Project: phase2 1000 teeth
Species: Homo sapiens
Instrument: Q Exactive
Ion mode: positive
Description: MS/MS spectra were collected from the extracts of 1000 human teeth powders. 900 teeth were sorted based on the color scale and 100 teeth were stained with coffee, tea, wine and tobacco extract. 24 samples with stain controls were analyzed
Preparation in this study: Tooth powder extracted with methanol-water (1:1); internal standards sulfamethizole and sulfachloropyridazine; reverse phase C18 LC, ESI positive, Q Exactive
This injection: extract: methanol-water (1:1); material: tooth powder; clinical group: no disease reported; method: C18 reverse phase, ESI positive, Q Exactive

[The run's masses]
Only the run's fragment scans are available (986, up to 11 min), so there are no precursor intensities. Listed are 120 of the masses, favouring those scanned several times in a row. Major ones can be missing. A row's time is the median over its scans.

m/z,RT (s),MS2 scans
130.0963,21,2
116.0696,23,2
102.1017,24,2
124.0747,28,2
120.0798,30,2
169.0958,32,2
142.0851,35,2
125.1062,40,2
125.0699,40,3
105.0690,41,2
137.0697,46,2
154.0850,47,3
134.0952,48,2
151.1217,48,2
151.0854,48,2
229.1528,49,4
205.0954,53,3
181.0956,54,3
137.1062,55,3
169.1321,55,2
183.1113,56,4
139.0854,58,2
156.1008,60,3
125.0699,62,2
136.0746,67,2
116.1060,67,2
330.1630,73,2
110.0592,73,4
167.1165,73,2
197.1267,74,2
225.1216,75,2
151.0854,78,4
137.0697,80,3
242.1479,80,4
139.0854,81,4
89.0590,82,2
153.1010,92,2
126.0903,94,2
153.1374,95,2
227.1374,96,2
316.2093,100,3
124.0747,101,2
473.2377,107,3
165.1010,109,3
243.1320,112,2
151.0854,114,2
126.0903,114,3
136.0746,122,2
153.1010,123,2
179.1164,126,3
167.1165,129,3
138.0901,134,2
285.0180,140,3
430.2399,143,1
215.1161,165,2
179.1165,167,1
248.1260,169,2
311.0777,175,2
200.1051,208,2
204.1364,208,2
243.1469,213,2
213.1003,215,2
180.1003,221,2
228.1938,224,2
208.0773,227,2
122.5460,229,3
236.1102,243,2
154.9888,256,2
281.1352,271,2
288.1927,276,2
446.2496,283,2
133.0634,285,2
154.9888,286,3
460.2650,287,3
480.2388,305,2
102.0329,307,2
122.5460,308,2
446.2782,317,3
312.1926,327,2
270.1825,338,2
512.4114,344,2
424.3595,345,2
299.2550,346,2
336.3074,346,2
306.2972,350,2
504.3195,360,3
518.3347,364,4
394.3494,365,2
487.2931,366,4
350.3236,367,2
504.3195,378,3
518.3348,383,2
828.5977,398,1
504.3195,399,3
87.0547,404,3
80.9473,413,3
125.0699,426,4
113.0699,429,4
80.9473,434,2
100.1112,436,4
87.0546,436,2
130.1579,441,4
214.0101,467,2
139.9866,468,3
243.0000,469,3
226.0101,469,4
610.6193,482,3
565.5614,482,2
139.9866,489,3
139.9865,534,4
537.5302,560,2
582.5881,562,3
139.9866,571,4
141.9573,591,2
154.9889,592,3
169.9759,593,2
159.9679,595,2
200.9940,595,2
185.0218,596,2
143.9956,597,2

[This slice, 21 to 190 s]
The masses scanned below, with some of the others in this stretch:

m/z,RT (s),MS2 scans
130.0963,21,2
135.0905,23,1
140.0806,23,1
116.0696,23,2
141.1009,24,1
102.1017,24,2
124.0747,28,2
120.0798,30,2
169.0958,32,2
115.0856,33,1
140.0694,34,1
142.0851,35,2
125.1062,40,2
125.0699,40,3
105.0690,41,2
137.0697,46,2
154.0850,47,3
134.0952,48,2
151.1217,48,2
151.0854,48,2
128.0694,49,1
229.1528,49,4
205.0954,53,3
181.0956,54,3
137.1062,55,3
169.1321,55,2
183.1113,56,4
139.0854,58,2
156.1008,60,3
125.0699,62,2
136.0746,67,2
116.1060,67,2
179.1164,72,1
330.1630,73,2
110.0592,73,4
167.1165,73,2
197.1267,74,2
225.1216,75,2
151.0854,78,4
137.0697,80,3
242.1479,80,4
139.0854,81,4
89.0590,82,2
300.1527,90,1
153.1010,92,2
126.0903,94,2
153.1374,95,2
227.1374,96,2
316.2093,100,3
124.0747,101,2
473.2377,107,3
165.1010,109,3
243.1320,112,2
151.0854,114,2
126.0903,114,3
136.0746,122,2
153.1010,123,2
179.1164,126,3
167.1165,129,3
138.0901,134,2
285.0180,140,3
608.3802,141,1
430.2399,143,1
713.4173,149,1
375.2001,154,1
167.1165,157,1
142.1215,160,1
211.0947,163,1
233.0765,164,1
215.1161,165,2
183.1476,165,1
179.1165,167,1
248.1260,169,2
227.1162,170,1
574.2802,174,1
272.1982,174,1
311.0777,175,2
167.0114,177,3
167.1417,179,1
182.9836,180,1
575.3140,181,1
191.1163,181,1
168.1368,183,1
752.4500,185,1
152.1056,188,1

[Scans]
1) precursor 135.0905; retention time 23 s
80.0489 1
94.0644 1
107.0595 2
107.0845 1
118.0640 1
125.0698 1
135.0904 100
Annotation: The ion is C8H11N2+. Estimated probability 1.00.

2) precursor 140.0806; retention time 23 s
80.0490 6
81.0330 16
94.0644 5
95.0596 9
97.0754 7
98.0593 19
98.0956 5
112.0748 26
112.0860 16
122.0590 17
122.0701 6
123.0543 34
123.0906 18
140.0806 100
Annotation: The ion is C6H10N3O+. Estimated probability 0.99.

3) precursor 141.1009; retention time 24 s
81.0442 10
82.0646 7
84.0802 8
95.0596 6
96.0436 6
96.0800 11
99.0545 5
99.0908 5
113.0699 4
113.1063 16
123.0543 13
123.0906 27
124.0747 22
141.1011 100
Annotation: The ion is C7H13N2O+. Estimated probability 0.99.

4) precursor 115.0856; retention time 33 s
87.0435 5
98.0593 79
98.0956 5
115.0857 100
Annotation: The ion is C5H11N2O+. Estimated probability 1.00.

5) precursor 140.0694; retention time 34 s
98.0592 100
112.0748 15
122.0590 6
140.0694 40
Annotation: The ion is C7H10NO2+. Estimated probability 1.00.

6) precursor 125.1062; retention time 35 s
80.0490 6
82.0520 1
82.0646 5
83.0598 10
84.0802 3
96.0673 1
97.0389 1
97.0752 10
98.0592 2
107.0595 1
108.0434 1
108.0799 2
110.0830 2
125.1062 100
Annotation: The ion is C7H13N2+. Estimated probability 1.00.

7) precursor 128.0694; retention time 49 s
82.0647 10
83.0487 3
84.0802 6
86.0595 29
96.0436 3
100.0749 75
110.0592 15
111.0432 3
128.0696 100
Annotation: The ion is C6H10NO2+. Estimated probability 1.00.

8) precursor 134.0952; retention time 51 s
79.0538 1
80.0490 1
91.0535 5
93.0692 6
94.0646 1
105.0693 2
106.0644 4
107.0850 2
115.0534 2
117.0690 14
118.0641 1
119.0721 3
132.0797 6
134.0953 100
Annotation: The ion is C9H12N+. Estimated probability 1.00.

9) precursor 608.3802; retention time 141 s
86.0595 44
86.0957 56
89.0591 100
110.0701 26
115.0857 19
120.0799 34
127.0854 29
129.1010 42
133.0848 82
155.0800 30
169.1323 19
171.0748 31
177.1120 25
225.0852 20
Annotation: The ion is C26H58NO14+. This scan alone may not settle the call. Estimated probability 0.97.

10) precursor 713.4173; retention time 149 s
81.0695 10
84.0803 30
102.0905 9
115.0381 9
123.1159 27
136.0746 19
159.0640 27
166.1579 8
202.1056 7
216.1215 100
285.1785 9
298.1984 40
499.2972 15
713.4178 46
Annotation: Tentative composition C36H61N2O12+. Estimated probability 0.67.

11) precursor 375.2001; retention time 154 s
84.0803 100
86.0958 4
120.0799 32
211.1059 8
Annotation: Tentative composition C19H27N4O4+. Estimated probability 0.80.

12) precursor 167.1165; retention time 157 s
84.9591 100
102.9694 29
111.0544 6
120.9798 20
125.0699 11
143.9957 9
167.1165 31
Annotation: Tentative composition C9H15N2O+. This scan alone may not settle the call. Much of the strong signal is not assigned to this ion.

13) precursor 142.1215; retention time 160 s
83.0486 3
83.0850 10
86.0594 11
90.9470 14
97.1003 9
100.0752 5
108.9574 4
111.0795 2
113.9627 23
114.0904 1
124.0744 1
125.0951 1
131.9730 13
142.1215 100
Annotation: Tentative composition C8H16NO+.

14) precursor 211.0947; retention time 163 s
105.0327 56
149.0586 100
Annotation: [M+H]+ of C11H14O4, probably 2-(2-Hydroxyethoxy)ethyl benzoate, O=C(OCCOCCO)c1ccccc1. Estimated probability 0.75. Class: Benzene and substituted derivatives.
Chance of each structure for C11H14O4 [M+H]+: 75% 2-(2-Hydroxyethoxy)ethyl benzoate, O=C(OCCOCCO)c1ccccc1; 25% not listed

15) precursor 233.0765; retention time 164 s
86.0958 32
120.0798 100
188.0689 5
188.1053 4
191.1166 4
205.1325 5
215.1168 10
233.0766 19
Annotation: Comes out with scan 14, and together they fit one molecule, C11H14O4, as [M+H]+ there and [M+Na]+ here. Without that clue: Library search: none. No confident formula.

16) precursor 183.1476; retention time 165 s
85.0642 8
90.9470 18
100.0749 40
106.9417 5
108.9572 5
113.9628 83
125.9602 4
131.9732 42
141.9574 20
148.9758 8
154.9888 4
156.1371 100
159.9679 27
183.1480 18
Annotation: The ion is C10H19N2O+. This scan alone may not settle the call. Much of the strong signal is not assigned to this ion.

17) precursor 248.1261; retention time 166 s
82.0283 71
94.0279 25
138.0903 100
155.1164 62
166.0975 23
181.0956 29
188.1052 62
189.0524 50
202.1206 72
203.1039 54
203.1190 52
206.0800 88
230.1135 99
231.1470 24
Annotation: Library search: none. No confident formula. Precursor loses C3H6 to 206.0800, CH2O2 to 202.1206, C3H9N to 189.0524, C2H4O2 to 188.1052. Small ions: 138.0903 C8H12NO+, 94.0279 C5H4NO+, 82.0283 C4H4NO+.

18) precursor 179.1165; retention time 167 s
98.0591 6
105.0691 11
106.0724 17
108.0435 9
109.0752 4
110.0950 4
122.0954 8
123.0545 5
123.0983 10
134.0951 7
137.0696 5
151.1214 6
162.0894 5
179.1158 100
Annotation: Tentative composition C10H15N2O+. Estimated probability 0.82.

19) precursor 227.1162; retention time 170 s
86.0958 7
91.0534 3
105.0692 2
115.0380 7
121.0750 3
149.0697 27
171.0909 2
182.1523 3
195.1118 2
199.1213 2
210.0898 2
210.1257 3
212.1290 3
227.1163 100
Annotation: Tentative composition C14H15N2O+. Estimated probability 0.86.

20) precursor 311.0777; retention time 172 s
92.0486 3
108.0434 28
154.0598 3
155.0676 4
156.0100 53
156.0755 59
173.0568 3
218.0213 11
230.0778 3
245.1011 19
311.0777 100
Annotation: [M+H]+ of C12H14N4O4S, probably Sulfadimethoxine, COc1cc(NS(=O)(=O)c2ccc(N)cc2)nc(OC)n1. Estimated probability 0.79.
Chance of each structure for C12H14N4O4S [M+H]+: 79% Sulfadimethoxine, COc1cc(NS(=O)(=O)c2ccc(N)cc2)nc(OC)n1; 9% sulphamoprine, COc1cc(OC)nc(NS(=O)(=O)c2ccc(N)cc2)n1; 5% Sulfadoxine, COc1ncnc(NS(=O)(=O)c2ccc(N)cc2)c1OC; 7% not listed

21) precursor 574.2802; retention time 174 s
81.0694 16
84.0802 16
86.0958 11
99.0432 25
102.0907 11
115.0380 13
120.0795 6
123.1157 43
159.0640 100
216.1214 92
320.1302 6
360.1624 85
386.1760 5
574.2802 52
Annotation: Tentative composition C27H44NO12+. Estimated probability 0.78.

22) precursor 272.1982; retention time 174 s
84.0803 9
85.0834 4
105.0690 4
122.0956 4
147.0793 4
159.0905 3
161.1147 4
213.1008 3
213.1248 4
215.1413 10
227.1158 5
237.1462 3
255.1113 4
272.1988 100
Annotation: Tentative composition C18H26NO+. Estimated probability 0.87.
Chance of each structure for C18H25NO [M+H]+: 34% Dextromethorphan, COc1ccc2c(c1)C13CCCCC1C(C2)N(C)CC3; 5% CC1CCC23CCN(C)C(Cc4ccc(O)cc42)C3C1; 61% not listed

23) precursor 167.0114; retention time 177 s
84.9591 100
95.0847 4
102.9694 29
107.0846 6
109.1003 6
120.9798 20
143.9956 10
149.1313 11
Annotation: Probably not a sample metabolite as such: calcium adduct ion, CaC5H7N2O2+. Estimated probability 0.52.

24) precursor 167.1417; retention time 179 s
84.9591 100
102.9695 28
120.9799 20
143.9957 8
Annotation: The ion is C11H19O+. This scan alone may not settle the call. Much of the strong signal is not assigned to this ion.

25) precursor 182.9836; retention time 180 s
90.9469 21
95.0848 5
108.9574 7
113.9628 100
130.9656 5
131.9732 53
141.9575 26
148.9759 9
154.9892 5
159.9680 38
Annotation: Reads as inorganic or metal-containing ion. Estimated probability 0.80.

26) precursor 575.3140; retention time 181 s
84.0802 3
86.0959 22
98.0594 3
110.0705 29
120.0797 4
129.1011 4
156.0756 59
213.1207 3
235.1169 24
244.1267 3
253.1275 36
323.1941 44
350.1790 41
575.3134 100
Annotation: Likely formula C28H42N6O7 ([M+H]+, ion C28H43N6O7+). Estimated probability 0.86.

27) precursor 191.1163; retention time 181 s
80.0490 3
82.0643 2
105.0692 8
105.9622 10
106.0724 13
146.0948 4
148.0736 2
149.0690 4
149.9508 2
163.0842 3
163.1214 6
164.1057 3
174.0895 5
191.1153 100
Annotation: Likely formula C11H14N2O ([M+H]+, ion C11H15N2O+). Estimated probability 0.77.

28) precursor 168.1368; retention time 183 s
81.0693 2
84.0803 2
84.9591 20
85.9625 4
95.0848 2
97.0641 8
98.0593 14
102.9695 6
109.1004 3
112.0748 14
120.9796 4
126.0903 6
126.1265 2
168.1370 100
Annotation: The ion is C10H18NO+. Another ion of the same compound would help confirm this. Estimated probability 0.96.

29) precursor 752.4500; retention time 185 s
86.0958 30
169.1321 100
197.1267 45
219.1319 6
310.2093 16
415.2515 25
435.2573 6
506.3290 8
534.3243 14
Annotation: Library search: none. No confident formula. Small ions: 169.1321 C9H17N2O+, 86.0958 C5H12N+. Possible markers: 86.0958 (leucine or isoleucine immonium).

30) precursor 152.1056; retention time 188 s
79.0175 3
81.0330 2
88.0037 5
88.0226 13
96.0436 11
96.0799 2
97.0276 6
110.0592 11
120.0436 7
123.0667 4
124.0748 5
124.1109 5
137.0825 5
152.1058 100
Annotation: The ion is C9H14NO+. Estimated probability 1.00.

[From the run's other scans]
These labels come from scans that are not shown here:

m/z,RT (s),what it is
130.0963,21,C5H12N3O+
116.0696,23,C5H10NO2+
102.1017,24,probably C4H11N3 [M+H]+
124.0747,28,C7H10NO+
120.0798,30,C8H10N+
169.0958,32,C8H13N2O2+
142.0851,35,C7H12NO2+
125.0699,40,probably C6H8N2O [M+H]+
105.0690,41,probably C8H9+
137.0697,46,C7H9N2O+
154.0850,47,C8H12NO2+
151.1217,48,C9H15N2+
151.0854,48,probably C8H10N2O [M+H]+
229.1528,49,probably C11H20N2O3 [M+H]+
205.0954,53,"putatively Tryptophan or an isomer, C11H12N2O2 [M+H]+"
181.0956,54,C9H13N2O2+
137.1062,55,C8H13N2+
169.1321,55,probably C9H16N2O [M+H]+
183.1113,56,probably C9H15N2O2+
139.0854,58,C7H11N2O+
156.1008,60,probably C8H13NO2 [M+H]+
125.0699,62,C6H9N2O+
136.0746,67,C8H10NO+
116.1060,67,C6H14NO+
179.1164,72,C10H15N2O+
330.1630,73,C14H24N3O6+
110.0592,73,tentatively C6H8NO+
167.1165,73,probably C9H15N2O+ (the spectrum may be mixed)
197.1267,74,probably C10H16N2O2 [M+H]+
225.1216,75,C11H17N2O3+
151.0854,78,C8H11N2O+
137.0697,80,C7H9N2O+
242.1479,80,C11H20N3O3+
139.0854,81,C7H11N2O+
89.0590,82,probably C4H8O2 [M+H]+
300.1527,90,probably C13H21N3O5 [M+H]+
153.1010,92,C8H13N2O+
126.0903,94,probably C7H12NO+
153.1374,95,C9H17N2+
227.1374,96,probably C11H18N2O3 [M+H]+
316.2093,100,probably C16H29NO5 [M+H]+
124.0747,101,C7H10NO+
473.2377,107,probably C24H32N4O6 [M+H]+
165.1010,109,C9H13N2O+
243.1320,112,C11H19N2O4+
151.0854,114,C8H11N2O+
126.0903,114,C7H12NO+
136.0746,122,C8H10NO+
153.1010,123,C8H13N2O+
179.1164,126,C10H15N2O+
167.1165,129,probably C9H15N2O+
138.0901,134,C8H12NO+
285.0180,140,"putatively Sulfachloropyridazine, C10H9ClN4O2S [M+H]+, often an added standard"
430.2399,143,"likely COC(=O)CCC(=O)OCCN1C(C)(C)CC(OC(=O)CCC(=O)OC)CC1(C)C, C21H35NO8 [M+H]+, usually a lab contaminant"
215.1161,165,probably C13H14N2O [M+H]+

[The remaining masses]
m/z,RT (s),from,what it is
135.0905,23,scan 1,C8H11N2+
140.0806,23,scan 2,C6H10N3O+
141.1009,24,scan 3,C7H13N2O+
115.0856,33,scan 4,C5H11N2O+
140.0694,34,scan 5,C7H10NO2+
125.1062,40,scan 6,C7H13N2+
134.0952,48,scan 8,C9H12N+
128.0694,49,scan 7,C6H10NO2+
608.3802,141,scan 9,probably C26H58NO14+
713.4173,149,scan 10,tentatively C36H61N2O12+
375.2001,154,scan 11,tentatively C19H27N4O4+
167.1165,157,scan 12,tentatively C9H15N2O+ (the spectrum may be mixed)
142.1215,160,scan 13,tentatively C8H16NO+
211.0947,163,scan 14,"likely 2-(2-Hydroxyethoxy)ethyl benzoate, C11H14O4 [M+H]+, usually a lab contaminant"
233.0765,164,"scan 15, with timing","probably [M+Na]+ of the molecule that gives 211.0947 (likely 2-(2-Hydroxyethoxy)ethyl benzoate), usually a lab contaminant"
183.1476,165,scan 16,probably C10H19N2O+ (the spectrum may be mixed)
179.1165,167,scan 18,tentatively C10H15N2O+
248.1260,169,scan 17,unknown
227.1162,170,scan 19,tentatively C14H15N2O+
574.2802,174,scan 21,tentatively C27H44NO12+
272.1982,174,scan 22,tentatively C18H26NO+
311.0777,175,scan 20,"likely Sulfadimethoxine, C12H14N4O4S [M+H]+, often an added standard"
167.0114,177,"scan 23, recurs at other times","probably a calcium adduct ion (perhaps background, or a peak's tail)"
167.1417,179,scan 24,probably C11H19O+ (the spectrum may be mixed)
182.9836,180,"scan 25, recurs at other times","probably an inorganic or metal-containing ion (perhaps background, or a peak's tail)"
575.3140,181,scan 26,probably C28H42N6O7 [M+H]+
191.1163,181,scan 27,probably C11H14N2O [M+H]+
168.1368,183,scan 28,probably C10H18NO+
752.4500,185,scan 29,unknown
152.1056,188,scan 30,C9H14NO+

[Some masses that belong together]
- At 163 s, 2 masses probably come from one molecule, likely 2-(2-Hydroxyethoxy)ethyl benzoate (C11H14O4), usually a lab contaminant: 211.0947 [M+H]+ and 233.0765 [M+Na]+.